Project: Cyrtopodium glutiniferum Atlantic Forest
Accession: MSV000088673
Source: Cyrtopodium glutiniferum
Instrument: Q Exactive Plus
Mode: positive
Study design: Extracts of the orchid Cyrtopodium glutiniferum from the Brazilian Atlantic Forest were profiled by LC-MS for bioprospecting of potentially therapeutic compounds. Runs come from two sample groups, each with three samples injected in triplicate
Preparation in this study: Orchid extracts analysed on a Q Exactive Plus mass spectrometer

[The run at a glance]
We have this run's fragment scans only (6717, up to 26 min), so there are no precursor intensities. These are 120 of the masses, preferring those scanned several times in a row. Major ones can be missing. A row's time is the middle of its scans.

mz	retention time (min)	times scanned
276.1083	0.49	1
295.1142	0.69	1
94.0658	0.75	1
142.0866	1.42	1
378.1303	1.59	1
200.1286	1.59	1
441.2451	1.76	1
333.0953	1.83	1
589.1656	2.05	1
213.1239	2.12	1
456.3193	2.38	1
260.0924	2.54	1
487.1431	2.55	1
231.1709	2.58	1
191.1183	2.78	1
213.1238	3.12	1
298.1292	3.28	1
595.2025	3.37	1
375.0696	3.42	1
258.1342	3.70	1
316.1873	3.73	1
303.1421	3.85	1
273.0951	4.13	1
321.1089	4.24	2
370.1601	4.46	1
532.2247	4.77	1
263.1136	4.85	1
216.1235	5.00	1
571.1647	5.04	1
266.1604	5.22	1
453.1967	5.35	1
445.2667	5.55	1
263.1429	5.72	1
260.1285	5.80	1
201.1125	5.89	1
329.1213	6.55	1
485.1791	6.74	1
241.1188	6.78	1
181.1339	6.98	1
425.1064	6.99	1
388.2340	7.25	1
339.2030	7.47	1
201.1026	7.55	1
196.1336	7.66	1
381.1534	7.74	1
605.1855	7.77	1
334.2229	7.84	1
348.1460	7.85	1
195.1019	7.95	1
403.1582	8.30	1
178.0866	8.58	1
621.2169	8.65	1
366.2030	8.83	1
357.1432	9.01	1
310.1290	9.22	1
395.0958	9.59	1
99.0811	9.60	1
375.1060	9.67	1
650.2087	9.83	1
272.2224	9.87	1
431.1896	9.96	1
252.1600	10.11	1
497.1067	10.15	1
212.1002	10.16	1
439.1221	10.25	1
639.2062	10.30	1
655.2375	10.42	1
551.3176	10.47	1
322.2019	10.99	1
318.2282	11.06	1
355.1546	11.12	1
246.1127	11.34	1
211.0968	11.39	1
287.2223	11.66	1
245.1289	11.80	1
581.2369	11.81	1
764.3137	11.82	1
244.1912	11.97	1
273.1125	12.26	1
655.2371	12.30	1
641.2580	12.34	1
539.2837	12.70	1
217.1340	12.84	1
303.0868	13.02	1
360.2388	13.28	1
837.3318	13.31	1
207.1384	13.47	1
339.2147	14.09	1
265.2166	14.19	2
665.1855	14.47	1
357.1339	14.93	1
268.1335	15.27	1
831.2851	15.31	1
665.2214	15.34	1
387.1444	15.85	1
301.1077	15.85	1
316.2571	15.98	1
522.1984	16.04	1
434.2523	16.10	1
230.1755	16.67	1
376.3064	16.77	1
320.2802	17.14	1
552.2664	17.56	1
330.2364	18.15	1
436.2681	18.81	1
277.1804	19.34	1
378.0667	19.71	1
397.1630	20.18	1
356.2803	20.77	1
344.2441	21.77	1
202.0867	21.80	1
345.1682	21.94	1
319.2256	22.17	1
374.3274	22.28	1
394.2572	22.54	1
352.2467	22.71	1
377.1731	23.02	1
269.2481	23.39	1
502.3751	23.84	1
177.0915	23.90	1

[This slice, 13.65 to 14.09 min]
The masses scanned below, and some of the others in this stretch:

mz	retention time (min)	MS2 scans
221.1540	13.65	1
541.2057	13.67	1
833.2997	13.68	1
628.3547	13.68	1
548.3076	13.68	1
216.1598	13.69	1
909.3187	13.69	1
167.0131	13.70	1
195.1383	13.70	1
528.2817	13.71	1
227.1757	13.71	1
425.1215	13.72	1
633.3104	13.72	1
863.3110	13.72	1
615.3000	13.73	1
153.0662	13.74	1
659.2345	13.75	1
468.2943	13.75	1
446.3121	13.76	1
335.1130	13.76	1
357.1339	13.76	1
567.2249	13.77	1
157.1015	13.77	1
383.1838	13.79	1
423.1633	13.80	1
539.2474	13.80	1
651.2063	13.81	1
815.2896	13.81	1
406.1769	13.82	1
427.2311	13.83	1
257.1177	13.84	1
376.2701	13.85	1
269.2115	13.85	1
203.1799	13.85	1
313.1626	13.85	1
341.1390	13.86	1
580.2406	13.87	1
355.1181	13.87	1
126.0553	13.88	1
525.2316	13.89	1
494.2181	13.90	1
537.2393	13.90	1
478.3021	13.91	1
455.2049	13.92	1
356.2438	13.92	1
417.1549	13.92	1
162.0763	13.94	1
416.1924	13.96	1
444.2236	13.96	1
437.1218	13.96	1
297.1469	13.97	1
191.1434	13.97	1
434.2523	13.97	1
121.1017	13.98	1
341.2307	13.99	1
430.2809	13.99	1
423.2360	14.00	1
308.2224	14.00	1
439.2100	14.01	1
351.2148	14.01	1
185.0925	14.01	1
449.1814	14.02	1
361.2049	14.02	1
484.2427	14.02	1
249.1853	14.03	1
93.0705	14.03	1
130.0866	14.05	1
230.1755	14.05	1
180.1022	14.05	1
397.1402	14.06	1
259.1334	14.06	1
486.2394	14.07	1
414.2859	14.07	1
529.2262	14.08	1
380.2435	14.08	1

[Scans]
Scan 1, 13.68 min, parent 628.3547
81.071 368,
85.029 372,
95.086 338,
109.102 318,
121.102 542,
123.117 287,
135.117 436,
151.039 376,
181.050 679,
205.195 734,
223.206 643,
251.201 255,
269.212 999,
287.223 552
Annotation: C28H54NO14+; most likely C28H50O14 as [M+NH4]+. No structure assigned.
Candidates for C28H50O14 [M+NH4]+, with the chance of each: O=C(CCCCCCCCCCCCCCC(=O)OC1OC(CO)C(O)C(O)C1O)OC1OC(CO)C(O)C(O)C1O (in silico): 0.09; O=C(O)CCCCCCCCCCCCCCC(=O)OC1OC(CO)C(O)C(O)C1OC1OC(CO)C(O)C(O)C1O (in silico): 0.03; other: 0.88
Peak assignments: 81.071 = C6H9+; 85.029 = C4H5O2+; 95.086 = C7H11+; 109.102 = C8H13+; 121.102 = C9H13+; 123.117 = C9H15+; 135.117 = C10H15+; 151.039 = C8H7O3+; 181.050 = C9H9O4+; 205.195 = C15H25+; 223.206 = C15H27O+; 251.201 = C16H27O2+; 269.212 = C16H29O3+; 287.223 = C16H31O4+

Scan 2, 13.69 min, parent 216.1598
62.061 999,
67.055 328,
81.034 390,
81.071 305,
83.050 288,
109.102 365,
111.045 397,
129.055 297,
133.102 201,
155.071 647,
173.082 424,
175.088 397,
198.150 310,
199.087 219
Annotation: C11H22NO3+; most likely C11H21NO3 as [M+H]+. No structure assigned.
Peak assignments: 62.061 = C2H8NO+ (C9H14O2 lost); 67.055 = C5H7+ (C6H15NO3 lost); 81.034 = C5H5O+; 81.071 = C6H9+ (C5H13NO3 lost); 83.050 = C5H7O+ (C6H15NO2 lost); 109.102 = C8H13+ (C3H9NO3 lost); 111.045 = C6H7O2+; 129.055 = C6H9O3+ (C5H13N lost); 133.102 = C10H13+; 198.150 = C11H20NO2+ (H2O lost)

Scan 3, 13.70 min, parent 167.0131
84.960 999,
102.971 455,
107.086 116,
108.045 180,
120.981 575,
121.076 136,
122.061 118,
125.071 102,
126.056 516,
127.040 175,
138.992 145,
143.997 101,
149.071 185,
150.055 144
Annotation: Reads as calcium adduct ion (CaC5H7N2O2+).

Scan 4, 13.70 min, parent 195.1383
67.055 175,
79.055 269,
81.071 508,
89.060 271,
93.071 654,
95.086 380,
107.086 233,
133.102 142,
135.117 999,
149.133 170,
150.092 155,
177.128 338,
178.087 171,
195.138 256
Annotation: The ion is C12H19O2+.
Peak assignments: 67.055 = C5H7+ (C7H12O2 lost); 79.055 = C6H7+ (C6H12O2 lost); 81.071 = C6H9+ (C6H10O2 lost); 93.071 = C7H9+ (C5H10O2 lost); 95.086 = C7H11+ (C5H8O2 lost); 107.086 = C8H11+ (C4H8O2 lost); 133.102 = C10H13+ (C2H6O2 lost); 135.117 = C10H15+ (C2H4O2 lost); 149.133 = C11H17+ (CH2O2 lost); 177.128 = C12H17O+ (H2O lost); 195.138 = precursor

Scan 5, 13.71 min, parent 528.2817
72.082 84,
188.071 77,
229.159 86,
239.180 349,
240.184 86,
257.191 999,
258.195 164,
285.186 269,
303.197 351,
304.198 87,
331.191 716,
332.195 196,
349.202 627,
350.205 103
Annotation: C26H42NO10+; most likely C26H38O10 as [M+NH4]+. No structure assigned.
Peak assignments: 188.071 = C11H10NO2+; 229.159 = C16H21O+; 239.180 = C18H23+; 257.191 = C18H25O+; 285.186 = C19H25O2+; 303.197 = C19H27O3+

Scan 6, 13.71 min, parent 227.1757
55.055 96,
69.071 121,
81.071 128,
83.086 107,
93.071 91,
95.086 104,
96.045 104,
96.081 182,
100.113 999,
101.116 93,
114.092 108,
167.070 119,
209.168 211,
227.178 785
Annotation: Best ion formula, uncertain: C12H23N2O2+.
Peak assignments: 55.055 = C4H7+ (C8H16N2O2 lost); 69.071 = C5H9+ (C7H14N2O2 lost); 81.071 = C6H9+ (C6H14N2O2 lost); 83.086 = C6H11+ (C6H12N2O2 lost); 93.071 = C7H9+ (C5H14N2O2 lost); 95.086 = C7H11+ (C5H12N2O2 lost); 96.045 = C5H6NO+ (C7H17NO lost); 96.081 = C6H10N+ (C6H13NO2 lost); 100.113 = C6H14N+ (C6H9NO2 lost); 114.092 = C6H12NO+ (C6H11NO lost); 227.178 = precursor

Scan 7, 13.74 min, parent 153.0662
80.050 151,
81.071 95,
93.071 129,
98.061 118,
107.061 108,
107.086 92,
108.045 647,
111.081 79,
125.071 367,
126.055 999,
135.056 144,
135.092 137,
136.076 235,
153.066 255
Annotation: The ion is C7H9N2O2+.
Peak assignments: 80.050 = C5H6N+ (C2H3NO2 lost); 81.071 = C6H9+ (CN2O2 lost); 98.061 = C5H8NO+ (C2HNO lost); 107.061 = C6H7N2+ (CH2O2 lost); 108.045 = C6H6NO+ (CH3NO lost); 125.071 = C6H9N2O+ (CO lost); 126.055 = C6H8NO2+ (HCN lost); 135.056 = C7H7N2O+ (H2O lost); 153.066 = precursor

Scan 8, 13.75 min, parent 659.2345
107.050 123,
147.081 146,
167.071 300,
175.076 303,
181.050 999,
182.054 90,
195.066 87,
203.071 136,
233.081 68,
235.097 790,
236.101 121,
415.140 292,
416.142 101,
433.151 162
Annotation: C33H39O14+; most likely C33H38O14 as [M+H]+. No structure assigned. Class: Furanoid lignans.
Peak assignments: 107.050 = C7H7O+; 147.081 = C10H11O+; 167.071 = C9H11O3+; 175.076 = C11H11O2+; 181.050 = C9H9O4+; 195.066 = C10H11O4+; 203.071 = C12H11O3+; 235.097 = C13H15O4+; 415.140 = C22H23O8+; 433.151 = C22H25O9+

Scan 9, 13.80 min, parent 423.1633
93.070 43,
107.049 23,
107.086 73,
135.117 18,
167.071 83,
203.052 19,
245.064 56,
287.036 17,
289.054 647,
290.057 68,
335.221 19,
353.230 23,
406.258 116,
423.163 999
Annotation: C19H28NaO9+; most likely C19H28O9 as [M+Na]+. No structure assigned. Class: Prenol lipids.
Peak assignments: 93.070 = C7H9+; 107.086 = C8H11+; 167.071 = C9H11O3+; 245.064 = C8H14NaO7+ (C11H14O2 lost); 289.054 = C9H14NaO9+ (C10H14 lost); 423.163 = precursor

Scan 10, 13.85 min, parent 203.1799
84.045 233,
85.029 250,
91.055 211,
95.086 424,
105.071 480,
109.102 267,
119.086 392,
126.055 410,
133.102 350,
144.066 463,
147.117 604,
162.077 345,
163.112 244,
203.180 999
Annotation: The ion is C15H23+.
Peak assignments: 91.055 = C7H7+ (C8H16 lost); 95.086 = C7H11+ (C8H12 lost); 105.071 = C8H9+ (C7H14 lost); 109.102 = C8H13+ (C7H10 lost); 119.086 = C9H11+ (C6H12 lost); 133.102 = C10H13+ (C5H10 lost); 147.117 = C11H15+ (C4H8 lost); 203.180 = precursor

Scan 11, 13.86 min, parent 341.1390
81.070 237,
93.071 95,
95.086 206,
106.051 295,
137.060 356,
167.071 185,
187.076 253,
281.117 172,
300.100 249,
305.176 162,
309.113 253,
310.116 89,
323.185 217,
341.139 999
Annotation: The ion is C20H21O5+.
Peak assignments: 81.070 = C6H9+; 93.071 = C7H9+; 95.086 = C7H11+; 137.060 = C8H9O2+; 167.071 = C9H11O3+ (C11H10O2 lost); 187.076 = C12H11O2+ (C8H10O3 lost); 341.139 = precursor

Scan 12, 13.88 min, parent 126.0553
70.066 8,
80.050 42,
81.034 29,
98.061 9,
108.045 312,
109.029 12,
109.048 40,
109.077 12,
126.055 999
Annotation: The ion is C6H8NO2+.
Peak assignments: 80.050 = C5H6N+ (CH2O2 lost); 81.034 = C5H5O+ (CH3NO lost); 108.045 = C6H6NO+ (H2O lost); 126.055 = precursor

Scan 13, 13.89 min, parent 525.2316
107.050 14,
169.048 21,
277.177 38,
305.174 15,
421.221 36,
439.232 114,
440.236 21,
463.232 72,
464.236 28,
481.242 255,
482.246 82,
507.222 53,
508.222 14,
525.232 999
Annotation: C24H38NaO11+; most likely C24H38O11 as [M+Na]+. No structure assigned. Class: Prenol lipids.
Peak assignments: 107.050 = C7H7O+; 169.048 = C6H10NaO4+; 305.174 = C16H26NaO4+; 421.221 = C21H34NaO7+ (C3H4O4 lost); 439.232 = C21H36NaO8+ (C3H2O3 lost); 463.232 = C23H36NaO8+ (CH2O3 lost); 481.242 = C23H38NaO9+ (CO2 lost); 507.222 = C24H36NaO10+ (H2O lost); 525.232 = precursor

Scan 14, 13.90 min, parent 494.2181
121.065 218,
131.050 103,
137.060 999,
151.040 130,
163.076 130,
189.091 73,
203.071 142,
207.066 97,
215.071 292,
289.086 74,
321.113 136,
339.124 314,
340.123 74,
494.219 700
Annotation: The ion is C28H32NO7+.
Peak assignments: 121.065 = C8H9O+; 131.050 = C9H7O+; 137.060 = C8H9O2+; 151.040 = C8H7O3+; 163.076 = C10H11O2+; 189.091 = C12H13O2+; 203.071 = C12H11O3+; 207.066 = C11H11O4+; 215.071 = C13H11O3+; 321.113 = C20H17O4+ (C8H15NO3 lost); 339.124 = C20H19O5+ (C8H13NO2 lost); 494.219 = precursor

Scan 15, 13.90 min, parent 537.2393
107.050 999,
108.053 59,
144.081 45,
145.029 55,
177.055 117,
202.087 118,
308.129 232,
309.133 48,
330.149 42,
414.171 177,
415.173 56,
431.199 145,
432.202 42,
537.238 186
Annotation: C33H33N2O5+; most likely C33H32N2O5 as [M+H]+. No structure assigned.
Peak assignments: 107.050 = C7H7O+; 144.081 = C10H10N+; 145.029 = C9H5O2+; 177.055 = C10H9O3+; 202.087 = C12H12NO2+; 414.171 = C26H24NO4+ (C7H9NO lost); 431.199 = C26H27N2O4+ (C7H6O lost); 537.238 = precursor

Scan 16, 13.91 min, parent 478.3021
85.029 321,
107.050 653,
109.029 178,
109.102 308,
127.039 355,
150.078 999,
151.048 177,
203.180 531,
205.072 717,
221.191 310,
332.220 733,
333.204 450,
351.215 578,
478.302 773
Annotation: The ion is C23H44NO9+.
Peak assignments: 85.029 = C4H5O2+; 107.050 = C7H7O+; 109.029 = C6H5O2+; 109.102 = C8H13+; 127.039 = C6H7O3+; 150.078 = C5H12NO4+; 203.180 = C15H23+; 205.072 = C8H13O6+; 221.191 = C15H25O+; 478.302 = precursor

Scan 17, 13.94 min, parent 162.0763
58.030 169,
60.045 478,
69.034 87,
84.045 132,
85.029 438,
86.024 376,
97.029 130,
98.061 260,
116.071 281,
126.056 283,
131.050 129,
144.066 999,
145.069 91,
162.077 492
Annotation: The ion is C6H12NO4+.
Candidates, with the chance of each: 2-amino-3,4,5,6-tetrahydroxyhexanal, NC(C=O)C(O)C(O)C(O)CO as [M+H-H2O]+: 0.11; Glucosamine, NC1C(O)OC(CO)C(O)C1O as [M+H-H2O]+: 0.05; 3-amino-2,3-dideoxy-scyllo-inosose, NC1CC(=O)C(O)C(O)C1O as [M+H]+: 0.03; other: 0.81
Peak assignments: 58.030 = C2H4NO+ (C4H8O3 lost); 60.045 = C2H6NO+ (C4H6O3 lost); 69.034 = C4H5O+ (C2H7NO3 lost); 84.045 = C4H6NO+ (C2H6O3 lost); 85.029 = C4H5O2+ (C2H7NO2 lost); 86.024 = C3H4NO2+ (C3H8O2 lost); 97.029 = C5H5O2+; 98.061 = C5H8NO+ (CH2O2 + H2O lost); 116.071 = C5H10NO2+ (CH2O2 lost); 126.056 = C6H8NO2+ (2 H2O lost); 144.066 = C6H10NO3+ (H2O lost); 162.077 = precursor

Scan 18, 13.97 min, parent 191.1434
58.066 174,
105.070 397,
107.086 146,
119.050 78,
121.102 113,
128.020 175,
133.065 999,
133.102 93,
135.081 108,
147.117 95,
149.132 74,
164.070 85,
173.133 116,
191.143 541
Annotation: The ion is C13H19O+.
Peak assignments: 105.070 = C8H9+ (C5H10O lost); 107.086 = C8H11+ (C5H8O lost); 119.050 = C8H7O+ (C5H12 lost); 121.102 = C9H13+ (C4H6O lost); 133.065 = C9H9O+ (C4H10 lost); 133.102 = C10H13+ (C3H6O lost); 135.081 = C9H11O+ (C4H8 lost); 147.117 = C11H15+ (C2H4O lost); 149.132 = C11H17+ (C2H2O lost); 173.133 = C13H17+ (H2O lost); 191.143 = precursor

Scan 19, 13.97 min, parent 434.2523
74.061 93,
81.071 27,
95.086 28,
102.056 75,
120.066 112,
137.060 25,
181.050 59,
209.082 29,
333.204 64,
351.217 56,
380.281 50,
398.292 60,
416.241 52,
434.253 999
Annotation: C22H37NNaO6+; most likely C22H37NO6 as [M+Na]+. No structure assigned.
Peak assignments: 74.061 = C3H8NO+; 81.071 = C6H9+; 95.086 = C7H11+; 102.056 = C4H8NO2+; 120.066 = C4H10NO3+; 137.060 = C8H9O2+; 181.050 = C9H9O4+; 209.082 = C11H13O4+; 351.217 = C18H32NaO5+ (C4H5NO lost); 434.253 = precursor

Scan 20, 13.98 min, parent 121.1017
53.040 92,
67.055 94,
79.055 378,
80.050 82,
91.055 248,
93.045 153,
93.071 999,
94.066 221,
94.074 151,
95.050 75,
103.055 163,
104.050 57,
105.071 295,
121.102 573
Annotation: The ion is C9H13+.
Peak assignments: 53.040 = C4H5+ (C5H8 lost); 67.055 = C5H7+ (C4H6 lost); 79.055 = C6H7+ (C3H6 lost); 91.055 = C7H7+ (C2H6 lost); 93.071 = C7H9+ (C2H4 lost); 105.071 = C8H9+ (CH4 lost); 121.102 = precursor

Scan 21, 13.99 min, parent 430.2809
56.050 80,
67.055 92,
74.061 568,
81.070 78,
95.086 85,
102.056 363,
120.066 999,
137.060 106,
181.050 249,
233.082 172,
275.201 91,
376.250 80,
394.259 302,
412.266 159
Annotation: C22H40NO7+; most likely C22H39NO7 as [M+H]+. No structure assigned.
Peak assignments: 56.050 = C3H6N+; 67.055 = C5H7+; 74.061 = C3H8NO+; 81.070 = C6H9+; 95.086 = C7H11+; 102.056 = C4H8NO2+; 120.066 = C4H10NO3+; 137.060 = C8H9O2+; 181.050 = C9H9O4+; 233.082 = C13H13O4+; 376.250 = C22H34NO4+ (3 H2O lost)

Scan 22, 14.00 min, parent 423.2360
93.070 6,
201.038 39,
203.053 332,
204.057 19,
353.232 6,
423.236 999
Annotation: C21H36NaO7+; most likely C21H36O7 as [M+Na]+. No structure assigned.
Candidates for C21H36O7 [M+Na]+, with the chance of each: C=CC(C)(CCC=C(C)C(O)CC=C(C)C)OC1OC(CO)C(O)C(O)C1O: 0.10; other: 0.90
Peak assignments: 201.038 = C6H10NaO6+; 203.053 = C6H12NaO6+; 423.236 = precursor

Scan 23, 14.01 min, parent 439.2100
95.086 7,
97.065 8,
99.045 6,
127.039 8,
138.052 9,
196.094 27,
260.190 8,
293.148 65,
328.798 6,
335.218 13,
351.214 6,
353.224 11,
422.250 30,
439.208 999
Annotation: Appears at about the same time as scan 22, and together they fit one molecule, C21H36O7, as [M+Na]+ there and [M+K]+ here. Going by this scan only: Small ions: 99.045 C5H7O2+, 97.065 C6H9O+, 95.086 C7H11+. No formula scored well. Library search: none.

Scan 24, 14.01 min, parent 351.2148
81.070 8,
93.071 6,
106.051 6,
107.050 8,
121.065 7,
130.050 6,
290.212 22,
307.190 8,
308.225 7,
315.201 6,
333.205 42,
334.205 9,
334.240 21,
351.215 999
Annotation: The ion is C18H32NaO5+. Another ion of the same compound would help confirm this.
Peak assignments: 81.070 = C6H9+; 93.071 = C7H9+; 107.050 = C7H7O+; 121.065 = C8H9O+; 307.190 = C16H28NaO4+ (C2H4O lost); 333.205 = C18H30NaO4+ (H2O lost); 351.215 = precursor

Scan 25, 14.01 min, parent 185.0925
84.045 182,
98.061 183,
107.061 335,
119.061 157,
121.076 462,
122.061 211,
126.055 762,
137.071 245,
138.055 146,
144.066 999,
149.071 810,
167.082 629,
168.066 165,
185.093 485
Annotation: The ion is C8H13N2O3+.
Peak assignments: 84.045 = C4H6NO+ (C4H7NO2 lost); 98.061 = C5H8NO+ (C3H5NO2 lost); 107.061 = C6H7N2+ (C2H6O3 lost); 119.061 = C7H7N2+; 121.076 = C7H9N2+ (CH2O2 + H2O lost); 122.061 = C7H8NO+ (CH5NO2 lost); 126.055 = C6H8NO2+ (C2H5NO lost); 137.071 = C7H9N2O+ (CH4O2 lost); 138.055 = C7H8NO2+ (CH5NO lost); 144.066 = C6H10NO3+ (C2H3N lost); 149.071 = C8H9N2O+ (2 H2O lost); 167.082 = C8H11N2O2+ (H2O lost); 168.066 = C8H10NO3+ (NH3 lost); 185.093 = precursor

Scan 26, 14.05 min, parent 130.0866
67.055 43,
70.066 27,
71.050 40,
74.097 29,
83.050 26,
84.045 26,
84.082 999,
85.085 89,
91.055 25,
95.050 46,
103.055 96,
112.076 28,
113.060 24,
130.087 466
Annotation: C6H12NO2+; most likely C6H11NO2 as [M+H]+. No structure assigned.
Peak assignments: 67.055 = C5H7+ (CH5NO2 lost); 71.050 = C4H7O+ (C2H5NO lost); 84.082 = C5H10N+ (CH2O2 lost); 95.050 = C6H7O+ (H2O + NH3 lost); 130.087 = precursor

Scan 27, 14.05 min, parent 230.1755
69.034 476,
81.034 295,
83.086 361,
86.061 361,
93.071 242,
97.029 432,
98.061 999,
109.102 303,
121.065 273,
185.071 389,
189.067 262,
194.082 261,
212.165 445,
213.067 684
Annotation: The ion is C12H24NO3+.
Peak assignments: 69.034 = C4H5O+ (C8H19NO2 lost); 81.034 = C5H5O+; 83.086 = C6H11+ (C6H13NO3 lost); 86.061 = C4H8NO+ (C8H16O2 lost); 93.071 = C7H9+; 97.029 = C5H5O2+; 98.061 = C5H8NO+ (C7H16O2 lost); 109.102 = C8H13+ (C4H11NO3 lost); 121.065 = C8H9O+; 212.165 = C12H22NO2+ (H2O lost)

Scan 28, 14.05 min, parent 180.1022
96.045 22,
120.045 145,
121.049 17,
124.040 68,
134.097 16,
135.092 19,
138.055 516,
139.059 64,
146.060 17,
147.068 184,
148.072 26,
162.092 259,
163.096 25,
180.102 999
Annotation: C10H14NO2+; most likely C10H13NO2 as [M+H]+. No structure assigned.
Peak assignments: 96.045 = C5H6NO+ (C5H8O lost); 120.045 = C7H6NO+ (C3H8O lost); 124.040 = C6H6NO2+ (C4H8 lost); 138.055 = C7H8NO2+ (C3H6 lost); 147.068 = C9H9NO+•; 162.092 = C10H12NO+ (H2O lost); 180.102 = precursor

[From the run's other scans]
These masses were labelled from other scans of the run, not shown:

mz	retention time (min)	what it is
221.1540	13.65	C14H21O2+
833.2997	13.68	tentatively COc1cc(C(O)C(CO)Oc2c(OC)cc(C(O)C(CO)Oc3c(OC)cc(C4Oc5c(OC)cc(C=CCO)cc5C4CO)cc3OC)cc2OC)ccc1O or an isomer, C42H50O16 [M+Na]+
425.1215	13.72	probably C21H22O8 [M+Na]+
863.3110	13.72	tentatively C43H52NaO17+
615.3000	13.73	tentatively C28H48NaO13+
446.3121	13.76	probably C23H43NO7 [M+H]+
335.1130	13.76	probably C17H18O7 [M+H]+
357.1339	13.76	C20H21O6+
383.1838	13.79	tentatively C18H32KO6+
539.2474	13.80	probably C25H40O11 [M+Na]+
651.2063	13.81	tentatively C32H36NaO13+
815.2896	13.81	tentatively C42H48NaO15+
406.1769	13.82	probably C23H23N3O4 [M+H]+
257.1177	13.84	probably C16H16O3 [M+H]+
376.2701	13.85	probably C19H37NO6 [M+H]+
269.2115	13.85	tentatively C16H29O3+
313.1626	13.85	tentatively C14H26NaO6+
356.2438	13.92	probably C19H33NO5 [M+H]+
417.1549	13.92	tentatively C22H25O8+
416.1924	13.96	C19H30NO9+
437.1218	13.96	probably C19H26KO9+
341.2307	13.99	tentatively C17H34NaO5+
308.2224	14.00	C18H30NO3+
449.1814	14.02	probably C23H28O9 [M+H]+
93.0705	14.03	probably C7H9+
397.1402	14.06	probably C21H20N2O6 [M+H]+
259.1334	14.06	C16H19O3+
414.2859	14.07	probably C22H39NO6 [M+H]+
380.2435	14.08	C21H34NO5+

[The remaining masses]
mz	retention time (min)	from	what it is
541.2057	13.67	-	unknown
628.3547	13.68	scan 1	probably C28H50O14 [M+NH4]+
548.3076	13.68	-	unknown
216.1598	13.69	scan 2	probably C11H21NO3 [M+H]+
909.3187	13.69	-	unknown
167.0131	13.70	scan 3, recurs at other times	probably a calcium adduct ion (perhaps background, or a peak's tail)
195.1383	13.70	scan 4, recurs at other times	C12H19O2+ (perhaps background, or a peak's tail)
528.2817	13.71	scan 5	probably C26H38O10 [M+NH4]+
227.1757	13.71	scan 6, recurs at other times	tentatively C12H23N2O2+ (perhaps background, or a peak's tail)
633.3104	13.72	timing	probably [M+Na]+ of the molecule that gives 628.3547 (C28H50O14)
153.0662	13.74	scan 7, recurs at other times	C7H9N2O2+ (perhaps background, or a peak's tail)
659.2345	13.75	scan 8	probably C33H38O14 [M+H]+
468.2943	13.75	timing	probably [M+Na]+ of the molecule that gives 446.3121 (C23H43NO7)
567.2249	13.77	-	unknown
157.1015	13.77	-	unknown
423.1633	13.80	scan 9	probably C19H28O9 [M+Na]+
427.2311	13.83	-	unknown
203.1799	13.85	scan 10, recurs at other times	C15H23+ (perhaps background, or a peak's tail)
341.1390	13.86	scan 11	C20H21O5+
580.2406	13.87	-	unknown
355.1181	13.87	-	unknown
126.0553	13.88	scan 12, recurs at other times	C6H8NO2+ (perhaps background, or a peak's tail)
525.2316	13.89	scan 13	probably C24H38O11 [M+Na]+
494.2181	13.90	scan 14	C28H32NO7+
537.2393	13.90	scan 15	probably C33H32N2O5 [M+H]+
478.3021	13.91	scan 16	C23H44NO9+
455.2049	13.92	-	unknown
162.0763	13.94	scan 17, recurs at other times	C6H12NO4+ (perhaps background, or a peak's tail)
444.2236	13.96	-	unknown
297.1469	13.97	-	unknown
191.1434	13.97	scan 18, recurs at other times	C13H19O+ (perhaps background, or a peak's tail)
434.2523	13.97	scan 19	probably C22H37NO6 [M+Na]+
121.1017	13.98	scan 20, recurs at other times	C9H13+ (perhaps background, or a peak's tail)
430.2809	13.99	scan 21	probably C22H39NO7 [M+H]+
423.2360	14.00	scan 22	probably C21H36O7 [M+Na]+
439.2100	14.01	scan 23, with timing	probably [M+K]+ of the molecule that gives 423.2360 (C21H36O7)
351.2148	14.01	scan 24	probably C18H32NaO5+
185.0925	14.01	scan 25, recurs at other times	C8H13N2O3+ (perhaps background, or a peak's tail)
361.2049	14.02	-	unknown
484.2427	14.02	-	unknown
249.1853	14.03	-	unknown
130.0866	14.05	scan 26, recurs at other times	probably C6H11NO2 [M+H]+ (perhaps background, or a peak's tail)
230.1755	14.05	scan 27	C12H24NO3+
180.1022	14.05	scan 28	probably C10H13NO2 [M+H]+
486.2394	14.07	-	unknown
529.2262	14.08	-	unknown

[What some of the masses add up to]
- At 13.68 min, 2 masses probably come from one molecule, C28H50O14: 628.3547 [M+NH4]+ and 633.3104 [M+Na]+.
- At 13.76 min, 2 masses probably come from one molecule, C23H43NO7: 446.3121 [M+H]+ and 468.2943 [M+Na]+.
- At 14.00 min, 2 masses probably come from one molecule, C21H36O7: 423.2360 [M+Na]+ and 439.2100 [M+K]+.